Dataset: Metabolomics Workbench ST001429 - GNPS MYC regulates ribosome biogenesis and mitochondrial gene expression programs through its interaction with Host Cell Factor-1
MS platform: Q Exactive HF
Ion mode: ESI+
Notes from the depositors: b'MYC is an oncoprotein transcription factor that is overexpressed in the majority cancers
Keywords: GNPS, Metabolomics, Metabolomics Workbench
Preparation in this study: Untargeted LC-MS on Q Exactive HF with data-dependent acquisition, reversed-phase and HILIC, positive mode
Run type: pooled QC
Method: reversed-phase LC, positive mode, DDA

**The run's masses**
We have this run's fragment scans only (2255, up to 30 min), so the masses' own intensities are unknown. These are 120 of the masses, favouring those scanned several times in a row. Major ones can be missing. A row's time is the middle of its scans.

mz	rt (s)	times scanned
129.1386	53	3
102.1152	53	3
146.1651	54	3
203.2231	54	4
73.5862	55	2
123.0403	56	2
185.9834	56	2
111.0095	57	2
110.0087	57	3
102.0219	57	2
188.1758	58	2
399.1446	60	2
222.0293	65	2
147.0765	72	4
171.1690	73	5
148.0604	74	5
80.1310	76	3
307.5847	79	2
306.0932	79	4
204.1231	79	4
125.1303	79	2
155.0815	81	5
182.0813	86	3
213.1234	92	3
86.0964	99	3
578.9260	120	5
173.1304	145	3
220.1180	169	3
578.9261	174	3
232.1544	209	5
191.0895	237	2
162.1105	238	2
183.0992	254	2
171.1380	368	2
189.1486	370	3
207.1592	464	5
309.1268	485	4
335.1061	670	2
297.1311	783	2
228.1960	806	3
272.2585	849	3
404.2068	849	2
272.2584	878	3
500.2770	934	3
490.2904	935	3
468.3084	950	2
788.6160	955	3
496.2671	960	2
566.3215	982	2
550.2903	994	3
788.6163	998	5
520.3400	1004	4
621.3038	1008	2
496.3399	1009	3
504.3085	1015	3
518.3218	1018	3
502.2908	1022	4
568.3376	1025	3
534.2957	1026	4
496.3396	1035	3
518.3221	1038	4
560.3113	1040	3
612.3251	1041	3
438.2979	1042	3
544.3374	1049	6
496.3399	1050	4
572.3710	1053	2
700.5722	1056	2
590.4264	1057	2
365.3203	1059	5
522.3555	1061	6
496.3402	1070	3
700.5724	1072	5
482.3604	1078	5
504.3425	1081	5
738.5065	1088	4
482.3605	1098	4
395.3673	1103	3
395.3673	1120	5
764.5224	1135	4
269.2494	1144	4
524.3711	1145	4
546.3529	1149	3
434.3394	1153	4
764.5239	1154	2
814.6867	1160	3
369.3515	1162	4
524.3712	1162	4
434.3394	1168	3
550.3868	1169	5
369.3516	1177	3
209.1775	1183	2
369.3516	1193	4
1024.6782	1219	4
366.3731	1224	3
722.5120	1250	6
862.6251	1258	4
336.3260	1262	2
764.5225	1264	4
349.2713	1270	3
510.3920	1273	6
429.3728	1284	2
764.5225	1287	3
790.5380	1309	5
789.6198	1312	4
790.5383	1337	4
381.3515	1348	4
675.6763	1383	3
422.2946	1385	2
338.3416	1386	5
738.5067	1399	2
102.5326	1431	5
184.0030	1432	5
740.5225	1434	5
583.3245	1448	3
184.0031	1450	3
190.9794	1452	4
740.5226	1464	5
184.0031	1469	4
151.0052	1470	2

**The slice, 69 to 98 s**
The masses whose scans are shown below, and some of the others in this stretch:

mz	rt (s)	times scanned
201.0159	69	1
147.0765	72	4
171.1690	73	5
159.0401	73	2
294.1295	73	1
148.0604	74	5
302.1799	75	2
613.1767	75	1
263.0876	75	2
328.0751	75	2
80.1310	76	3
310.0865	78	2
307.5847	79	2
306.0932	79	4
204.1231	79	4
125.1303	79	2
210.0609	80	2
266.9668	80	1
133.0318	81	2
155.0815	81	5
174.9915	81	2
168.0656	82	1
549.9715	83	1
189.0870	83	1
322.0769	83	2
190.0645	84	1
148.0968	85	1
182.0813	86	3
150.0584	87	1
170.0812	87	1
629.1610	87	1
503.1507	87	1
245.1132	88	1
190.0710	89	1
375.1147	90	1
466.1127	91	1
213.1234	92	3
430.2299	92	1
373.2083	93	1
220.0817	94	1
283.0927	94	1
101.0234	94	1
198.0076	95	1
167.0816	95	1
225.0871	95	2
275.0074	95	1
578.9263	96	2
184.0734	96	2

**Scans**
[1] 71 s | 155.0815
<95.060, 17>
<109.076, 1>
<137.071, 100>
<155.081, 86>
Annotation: Likely formula C7H10N2O2 ([M+H]+, ion C7H11N2O2+). Estimated probability 1.00.
Fragment ions: 155.081 = precursor | 137.071 = C7H9N2O+ (H2O lost) | 95.060 = C5H7N2+ (C2H4O2 lost)

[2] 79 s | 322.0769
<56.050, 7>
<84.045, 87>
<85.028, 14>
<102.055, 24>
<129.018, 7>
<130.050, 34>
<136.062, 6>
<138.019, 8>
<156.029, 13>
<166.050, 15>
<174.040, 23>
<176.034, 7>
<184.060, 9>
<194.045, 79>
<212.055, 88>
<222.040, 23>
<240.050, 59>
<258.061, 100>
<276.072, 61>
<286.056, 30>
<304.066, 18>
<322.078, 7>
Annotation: Likely formula C11H15NO10 ([M+H]+, ion C11H16NO10+). Estimated probability 0.99.
Structure candidates for C11H15NO10 [M+H]+, most likely first: 0.37 O=C(O)CCC(NC(=O)CC(O)(CC(=O)O)C(=O)O)C(=O)O | 0.11 O=C(O)CCC(NC(=O)C(O)(CC(=O)O)CC(=O)O)C(=O)O | 0.06 NC(CCC(=O)O)C(=O)OC(CC(=O)O)(CC(=O)O)C(=O)O | 0.46 not listed
Fragment ions: 322.078 = precursor | 304.066 = C11H14NO9+ (H2O lost) | 286.056 = C11H12NO8+ (2 H2O lost) | 276.072 = C10H14NO8+ (CH2O2 lost) | 258.061 = C10H12NO7+ (CH2O2 + H2O lost) | 240.050 = C10H10NO6+ | 222.040 = C10H8NO5+ | 212.055 = C9H10NO5+ (C2H6O5 lost) | 194.045 = C9H8NO4+ | 184.060 = C8H10NO4+ (C3H6O6 lost) | 176.034 = C9H6NO3+ | 174.040 = C6H8NO5+ (C5H8O5 lost) | 166.050 = C8H8NO3+ (C3H8O7 lost) | 156.029 = C6H6NO4+ (C5H10O6 lost) | 138.019 = C6H4NO3+ (C5H12O7 lost) | 130.050 = C5H8NO3+ (C6H8O7 lost) | 129.018 = C5H5O4+ (C6H11NO6 lost) | 102.055 = C4H8NO2+ | 85.028 = C4H5O2+ | 84.045 = C4H6NO+ | 56.050 = C3H6N+

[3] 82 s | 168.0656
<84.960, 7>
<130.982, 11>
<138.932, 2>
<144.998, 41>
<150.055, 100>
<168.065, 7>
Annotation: Likely formula C8H9NO3 ([M+H]+, ion C8H10NO3+). Estimated probability 0.98.
Structure candidates for C8H9NO3 [M+H]+, most likely first: 0.27 Pyridoxal, Cc1ncc(CO)c(C=O)c1O | 0.03 4,5,6,7-tetrahydrofuro[3,2-b]pyridine-3-carboxylic acid, O=C(O)c1coc2c1NCCC2 | 0.70 not listed
Fragment ions: 168.065 = precursor | 150.055 = C8H8NO2+ (H2O lost)

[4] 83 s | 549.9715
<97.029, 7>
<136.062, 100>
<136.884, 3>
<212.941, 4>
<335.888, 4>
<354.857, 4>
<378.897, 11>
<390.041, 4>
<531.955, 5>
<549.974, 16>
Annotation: Fragments with one fitting formula: 136.062 C5H6N5+, 97.029 C5H5O2+.

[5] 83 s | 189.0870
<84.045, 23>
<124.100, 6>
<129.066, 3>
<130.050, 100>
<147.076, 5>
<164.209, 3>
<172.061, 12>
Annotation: [M+H]+ of Aceglutamide (C7H12N2O4); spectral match. CC(O)=NC(CCC(=N)O)C(=O)O.
Fragment ions: 172.061 = C7H10NO4+ (NH3 lost) | 147.076 = C5H11N2O3+ (C2H2O lost) | 130.050 = C5H8NO3+ (C2H5NO lost) | 129.066 = C5H9N2O2+ (C2H4O2 lost) | 84.045 = C4H6NO+ (C3H7NO3 lost)

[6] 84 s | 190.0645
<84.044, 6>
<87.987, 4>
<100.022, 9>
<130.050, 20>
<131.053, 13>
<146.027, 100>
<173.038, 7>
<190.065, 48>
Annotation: Likely formula C6H11N3O2S ([M+H]+, ion C6H12N3O2S+). Estimated probability 0.89.
Fragment ions: 190.065 = precursor | 173.038 = C6H9N2O2S+ (NH3 lost) | 146.027 = C5H8NO2S+ (CH4N2 lost) | 100.022 = C4H6NS+ (C2H6N2O2 lost) | 84.044 = C4H6NO+ (C2H6N2OS lost)

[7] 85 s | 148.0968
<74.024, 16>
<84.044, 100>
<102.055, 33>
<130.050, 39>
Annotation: Composition C6H14NO3+; not identified further. Estimated probability 1.00. Class: Carboxylic acids and derivatives.
Fragment ions: 102.055 = C4H8NO2+ (C2H6O lost) | 84.044 = C4H6NO+ | 74.024 = C2H4NO2+ (C4H10O lost)

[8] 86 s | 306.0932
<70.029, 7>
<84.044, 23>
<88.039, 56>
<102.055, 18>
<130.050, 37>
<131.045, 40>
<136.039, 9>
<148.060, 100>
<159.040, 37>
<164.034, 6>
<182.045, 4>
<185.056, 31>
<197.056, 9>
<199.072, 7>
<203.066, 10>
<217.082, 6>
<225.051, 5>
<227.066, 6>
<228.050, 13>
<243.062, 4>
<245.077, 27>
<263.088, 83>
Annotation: Likely formula C10H15N3O8 ([M+H]+, ion C10H16N3O8+). Estimated probability 1.00. Class: Carboxylic acids and derivatives.
Structure candidates for C10H15N3O8 [M+H]+, most likely first: 0.23 NC(=O)NC(CC(=O)O)C(=O)NC(CCC(=O)O)C(=O)O (in silico) | 0.77 not listed
Fragment ions: 263.088 = C9H15N2O7+ (HNCO lost) | 245.077 = C9H13N2O6+ (CH3NO2 lost) | 228.050 = C9H10NO6+ (CH6N2O2 lost) | 227.066 = C9H11N2O5+ (CH5NO3 lost) | 225.051 = C9H9N2O5+ | 217.082 = C8H13N2O5+ (C2H3NO3 lost) | 203.066 = C7H11N2O5+ (C3H5NO3 lost) | 199.072 = C8H11N2O4+ (C2H5NO4 lost) | 197.056 = C8H9N2O4+ (C2H7NO4 lost) | 185.056 = C7H9N2O4+ (C3H7NO4 lost) | 182.045 = C8H8NO4+ (C2H8N2O4 lost) | 164.034 = C8H6NO3+ | 159.040 = C5H7N2O4+ (C5H9NO4 lost) | 148.060 = C5H10NO4+ (C5H6N2O4 lost) | 136.039 = C7H6NO2+ (C3H10N2O6 lost) | 131.045 = C4H7N2O3+ (C6H9NO5 lost) | 130.050 = C5H8NO3+ (C5H8N2O5 lost) | 102.055 = C4H8NO2+ | 88.039 = C3H6NO2+ | 84.044 = C4H6NO+ | 70.029 = C3H4NO+

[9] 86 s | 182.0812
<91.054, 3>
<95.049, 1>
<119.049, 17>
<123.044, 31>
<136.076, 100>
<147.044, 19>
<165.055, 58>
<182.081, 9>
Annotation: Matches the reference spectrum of Tyrosine. Formula C9H11NO3, ion [M+H]+, structure NC(Cc1ccc(O)cc1)C(=O)O.
Fragment ions: 182.081 = precursor | 165.055 = C9H9O3+ (NH3 lost) | 147.044 = C9H7O2+ (H2O + NH3 lost) | 136.076 = C8H10NO+ (CH2O2 lost) | 123.044 = C7H7O2+ (C2H5NO lost) | 119.049 = C8H7O+ (CH5NO2 lost) | 95.049 = C6H7O+ (C3H5NO2 lost) | 91.054 = C7H7+ (C2H5NO3 lost)

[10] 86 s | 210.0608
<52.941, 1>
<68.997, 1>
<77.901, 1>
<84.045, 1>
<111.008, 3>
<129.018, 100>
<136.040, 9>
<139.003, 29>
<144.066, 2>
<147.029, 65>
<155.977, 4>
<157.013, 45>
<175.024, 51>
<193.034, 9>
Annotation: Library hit: Citric acid; C6H8O7; [M+NH4]+; O=C(O)CC(O)(CC(=O)O)C(=O)O. Class: Carboxylic acids and derivatives.
Fragment ions: 193.034 = C6H9O7+ (NH3 lost) | 175.024 = C6H7O6+ (H2O + NH3 lost) | 157.013 = C6H5O5+ (2 H2O + NH3 lost) | 147.029 = C5H7O5+ (CH5NO2 lost) | 129.018 = C5H5O4+ | 111.008 = C5H3O3+ | 68.997 = C3HO2+

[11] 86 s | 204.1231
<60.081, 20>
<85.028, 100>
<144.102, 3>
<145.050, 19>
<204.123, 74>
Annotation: Composition C9H18NO4+; not identified further. Estimated probability 1.00.
Fragment ions: 204.123 = precursor | 145.050 = C6H9O4+ (C3H9N lost) | 85.028 = C4H5O2+ (C5H13NO2 lost) | 60.081 = C3H10N+ (C6H8O4 lost)

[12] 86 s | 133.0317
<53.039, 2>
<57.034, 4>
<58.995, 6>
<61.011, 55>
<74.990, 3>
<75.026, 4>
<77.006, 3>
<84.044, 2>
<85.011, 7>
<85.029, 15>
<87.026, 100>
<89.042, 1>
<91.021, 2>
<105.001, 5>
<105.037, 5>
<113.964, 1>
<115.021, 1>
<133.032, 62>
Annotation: Composition C5H9O2S+; not identified further. Estimated probability 1.00. Class: Lactones.
Fragment ions: 133.032 = precursor | 105.037 = C4H9OS+ (CO lost) | 105.001 = C3H5O2S+ (C2H4 lost) | 87.026 = C4H7S+ (CH2O2 lost) | 85.029 = C4H5O2+ (CH4S lost) | 85.011 = C4H5S+ (CH4O2 lost) | 75.026 = C3H7S+ (C2H2O2 lost) | 61.011 = C2H5S+ (C3H4O2 lost) | 58.995 = C2H3S+ (C3H6O2 lost) | 57.034 = C3H5O+ (C2H4OS lost)

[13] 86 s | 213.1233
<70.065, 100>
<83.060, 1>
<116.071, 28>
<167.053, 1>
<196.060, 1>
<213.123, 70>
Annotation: Likely formula C10H16N2O3 ([M+H]+, ion C10H17N2O3+). Estimated probability 0.94. Class: Carboxylic acids and derivatives.
Fragment ions: 213.123 = precursor | 116.071 = C5H10NO2+ (C5H7NO lost) | 70.065 = C4H8N+ (C6H9NO3 lost)

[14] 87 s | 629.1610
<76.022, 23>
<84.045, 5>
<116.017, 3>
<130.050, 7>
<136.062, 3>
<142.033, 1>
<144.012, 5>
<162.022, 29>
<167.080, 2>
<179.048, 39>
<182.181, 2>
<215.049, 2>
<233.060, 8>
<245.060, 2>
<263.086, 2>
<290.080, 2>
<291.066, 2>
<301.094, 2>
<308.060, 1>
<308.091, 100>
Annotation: Fragments with one fitting formula: 130.050 C5H8NO3+, 84.045 C4H6NO+.

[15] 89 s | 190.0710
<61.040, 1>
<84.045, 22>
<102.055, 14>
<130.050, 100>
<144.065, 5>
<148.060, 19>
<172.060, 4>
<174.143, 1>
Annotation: Level 2: N-acetyl-dl-glutamic acid | C7H11NO5 | [M+H]+ | CC(O)=NC(CCC(=O)O)C(=O)O. Class: Carboxylic acids and derivatives.
Fragment ions: 172.060 = C7H10NO4+ (H2O lost) | 148.060 = C5H10NO4+ (C2H2O lost) | 144.065 = C6H10NO3+ (CH2O2 lost) | 130.050 = C5H8NO3+ (piece *CC(N=C(C)O)C(=O)O) | 102.055 = C4H8NO2+ (C3H4O3 lost) | 84.045 = C4H6NO+ (C3H6O4 lost)

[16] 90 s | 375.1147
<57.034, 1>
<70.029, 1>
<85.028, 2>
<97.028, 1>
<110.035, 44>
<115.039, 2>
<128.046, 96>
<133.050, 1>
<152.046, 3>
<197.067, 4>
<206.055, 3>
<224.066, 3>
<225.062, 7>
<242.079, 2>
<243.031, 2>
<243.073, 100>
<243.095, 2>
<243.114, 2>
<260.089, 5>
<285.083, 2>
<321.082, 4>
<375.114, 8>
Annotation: Likely Nc1c(C(=O)NC(CC(=O)O)C(=O)O)ncn1C1OC(CO)C(O)C1O (C13H18N4O9, [M+H]+). Estimated probability 0.74. Class: Purine nucleosides.
Structure candidates for C13H18N4O9 [M+H]+, most likely first: 0.74 Nc1c(C(=O)NC(CC(=O)O)C(=O)O)ncn1C1OC(CO)C(O)C1O | 0.26 not listed
Fragment ions: 375.114 = precursor | 260.089 = C9H14N3O6+ (C4H5NO3 lost) | 243.073 = C8H11N4O5+ (piece *n1cnc(C(=O)NC(CC(=O)O)C(=O)O)c1N) | 225.062 = C8H9N4O4+ (C5H10O5 lost) | 197.067 = C7H9N4O3+ (C6H10O6 lost) | 128.046 = C4H6N3O2+ | 110.035 = C4H4N3O+

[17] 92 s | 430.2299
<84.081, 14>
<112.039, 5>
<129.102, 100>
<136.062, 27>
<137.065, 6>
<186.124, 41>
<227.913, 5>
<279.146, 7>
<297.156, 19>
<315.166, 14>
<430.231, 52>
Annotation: Likely formula C18H31N5O7 ([M+H]+, ion C18H32N5O7+). Estimated probability 0.91.
Structure candidates for C18H31N5O7 [M+H]+, most likely first: 0.07 NCCCCC(NC(=O)CNC(=O)C(N)CCC(=O)O)C(=O)N1CCCC1C(=O)O (in silico) | 0.03 NCCCCC(N)C(=O)NCC(=O)NC(CCC(=O)O)C(=O)N1CCCC1C(=O)O (in silico) | 0.90 not listed
Fragment ions: 430.231 = precursor | 315.166 = C13H23N4O5+ (C5H9NO2 lost) | 297.156 = C13H21N4O4+ (C5H11NO3 lost) | 186.124 = C8H16N3O2+ | 136.062 = C5H6N5+ | 129.102 = C6H13N2O+ | 112.039 = C5H6NO2+ | 84.081 = C5H10N+

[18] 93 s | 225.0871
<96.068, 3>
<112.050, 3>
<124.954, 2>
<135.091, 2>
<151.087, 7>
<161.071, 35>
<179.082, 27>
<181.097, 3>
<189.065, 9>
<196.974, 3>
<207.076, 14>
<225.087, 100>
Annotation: Likely formula C10H12N2O4 ([M+H]+, ion C10H13N2O4+). Estimated probability 0.88.
Structure candidates for C10H12N2O4 [M+H]+, most likely first: 0.22 3-[5-(2-carboxyethyl)pyrazin-2-yl]propanoic acid, O=C(O)CCc1cnc(CCC(=O)O)cn1 | 0.78 not listed
Fragment ions: 225.087 = precursor | 207.076 = C10H11N2O3+ (H2O lost) | 189.065 = C10H9N2O2+ (2 H2O lost) | 181.097 = C9H13N2O2+ (CO2 lost) | 179.082 = C9H11N2O2+ (CH2O2 lost) | 161.071 = C9H9N2O+ (CH2O2 + H2O lost) | 151.087 = C8H11N2O+ (C2H2O3 lost) | 135.091 = C8H11N2+ (C2H2O4 lost)

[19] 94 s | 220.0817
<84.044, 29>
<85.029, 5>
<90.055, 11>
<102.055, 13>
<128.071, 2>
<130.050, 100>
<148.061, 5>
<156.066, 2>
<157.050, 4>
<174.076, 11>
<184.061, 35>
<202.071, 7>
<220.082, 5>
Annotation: Likely formula C8H13NO6 ([M+H]+, ion C8H14NO6+). Estimated probability 1.00.
Structure candidates for C8H13NO6 [M+H]+, most likely first: 0.49 N-lactoylglutamic acid, CC(O)C(=O)NC(CCC(=O)O)C(=O)O | 0.51 not listed
Fragment ions: 220.082 = precursor | 202.071 = C8H12NO5+ (H2O lost) | 184.061 = C8H10NO4+ (2 H2O lost) | 174.076 = C7H12NO4+ (CH2O2 lost) | 157.050 = C7H9O4+ (CH5NO2 lost) | 148.061 = C5H10NO4+ (C3H4O2 lost) | 130.050 = C5H8NO3+ (C3H6O3 lost) | 102.055 = C4H8NO2+ (C4H6O4 lost) | 90.055 = C3H8NO2+ (C5H6O4 lost) | 85.029 = C4H5O2+ (C4H9NO4 lost) | 84.044 = C4H6NO+ (C4H8O5 lost)

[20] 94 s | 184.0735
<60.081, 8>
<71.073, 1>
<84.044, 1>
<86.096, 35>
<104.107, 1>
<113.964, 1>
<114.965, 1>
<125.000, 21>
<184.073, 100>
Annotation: Putatively Phosphocholine (C5H15NO4P, [M]+): OP(=O)(O)OCC[N+](C)(C)C.
Fragment ions: 184.073 = precursor | 125.000 = C2H6O4P+ (C3H9N lost) | 104.107 = C5H14NO+ choline | 86.096 = C5H12N+ (H3PO4 lost) | 60.081 = C3H10N+ protonated trimethylamine

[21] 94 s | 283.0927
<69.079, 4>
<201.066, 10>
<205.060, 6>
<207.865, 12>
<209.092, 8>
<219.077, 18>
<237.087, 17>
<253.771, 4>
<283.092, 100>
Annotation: Likely formula C12H14N2O6 ([M+H]+, ion C12H15N2O6+). Estimated probability 0.86.
Fragment ions: 283.092 = precursor | 237.087 = C11H13N2O4+ (CH2O2 lost) | 219.077 = C11H11N2O3+ (CH2O2 + H2O lost) | 209.092 = C10H13N2O3+ (C2H2O3 lost) | 205.060 = C10H9N2O3+ (C2H6O3 lost) | 201.066 = C11H9N2O2+

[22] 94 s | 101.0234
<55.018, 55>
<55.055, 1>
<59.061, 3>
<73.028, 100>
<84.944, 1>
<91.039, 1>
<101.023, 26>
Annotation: Composition C4H5O3+; not identified further. Estimated probability 1.00.
Fragment ions: 101.023 = precursor | 73.028 = C3H5O2+ (CO lost) | 55.018 = C3H3O+ (CH2O2 lost)

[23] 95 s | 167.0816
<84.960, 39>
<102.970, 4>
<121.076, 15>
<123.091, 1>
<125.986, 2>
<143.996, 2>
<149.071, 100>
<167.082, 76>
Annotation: Likely formula C8H10N2O2 ([M+H]+, ion C8H11N2O2+). Estimated probability 0.98.
Fragment ions: 167.082 = precursor | 149.071 = C8H9N2O+ (H2O lost) | 121.076 = C7H9N2+ (CH2O2 lost)

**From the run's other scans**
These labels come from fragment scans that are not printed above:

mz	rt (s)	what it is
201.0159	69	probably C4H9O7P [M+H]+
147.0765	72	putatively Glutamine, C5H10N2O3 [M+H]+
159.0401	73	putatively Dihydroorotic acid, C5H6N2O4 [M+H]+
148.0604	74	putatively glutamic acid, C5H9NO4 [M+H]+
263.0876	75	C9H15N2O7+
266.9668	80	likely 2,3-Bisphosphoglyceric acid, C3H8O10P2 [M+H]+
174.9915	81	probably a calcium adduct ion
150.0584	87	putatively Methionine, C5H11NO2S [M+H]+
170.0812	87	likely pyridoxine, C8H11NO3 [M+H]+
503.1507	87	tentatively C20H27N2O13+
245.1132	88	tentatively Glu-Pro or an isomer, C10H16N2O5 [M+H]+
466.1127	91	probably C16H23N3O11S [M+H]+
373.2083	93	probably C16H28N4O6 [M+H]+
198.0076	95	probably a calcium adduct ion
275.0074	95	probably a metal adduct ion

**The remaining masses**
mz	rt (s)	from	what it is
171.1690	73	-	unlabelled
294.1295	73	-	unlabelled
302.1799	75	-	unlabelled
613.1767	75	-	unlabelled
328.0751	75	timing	probably [M+Na]+ of the molecule that gives 306.0932 (C10H15N3O8)
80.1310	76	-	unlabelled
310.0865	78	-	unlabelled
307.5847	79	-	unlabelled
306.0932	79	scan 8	probably C10H15N3O8 [M+H]+
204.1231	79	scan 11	C9H18NO4+
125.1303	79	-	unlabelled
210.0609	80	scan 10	putatively Citric acid, C6H8O7 [M+NH4]+
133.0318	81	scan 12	C5H9O2S+
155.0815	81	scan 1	probably C7H10N2O2 [M+H]+
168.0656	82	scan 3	probably C8H9NO3 [M+H]+
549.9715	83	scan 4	unlabelled
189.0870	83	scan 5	putatively Aceglutamide, C7H12N2O4 [M+H]+
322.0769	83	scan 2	probably C11H15NO10 [M+H]+
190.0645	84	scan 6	probably C6H11N3O2S [M+H]+
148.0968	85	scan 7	C6H14NO3+
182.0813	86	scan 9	putatively Tyrosine, C9H11NO3 [M+H]+
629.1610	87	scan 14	unlabelled
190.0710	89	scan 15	putatively N-acetyl-dl-glutamic acid, C7H11NO5 [M+H]+
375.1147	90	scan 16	likely Nc1c(C(=O)NC(CC(=O)O)C(=O)O)ncn1C1OC(CO)C(O)C1O, C13H18N4O9 [M+H]+
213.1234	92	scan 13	probably C10H16N2O3 [M+H]+
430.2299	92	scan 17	probably C18H31N5O7 [M+H]+
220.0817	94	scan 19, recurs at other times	probably C8H13NO6 [M+H]+ (perhaps background, or a peak's tail)
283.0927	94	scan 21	probably C12H14N2O6 [M+H]+
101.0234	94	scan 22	C4H5O3+
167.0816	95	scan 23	probably C8H10N2O2 [M+H]+
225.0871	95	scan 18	probably C10H12N2O4 [M+H]+
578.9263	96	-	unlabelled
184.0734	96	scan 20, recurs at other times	putatively Phosphocholine, C5H15NO4P [M]+ (perhaps background, or a peak's tail)

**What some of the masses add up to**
- At 79 s, 2 masses probably come from one molecule, C10H15N3O8: 306.0932 [M+H]+ and 328.0751 [M+Na]+.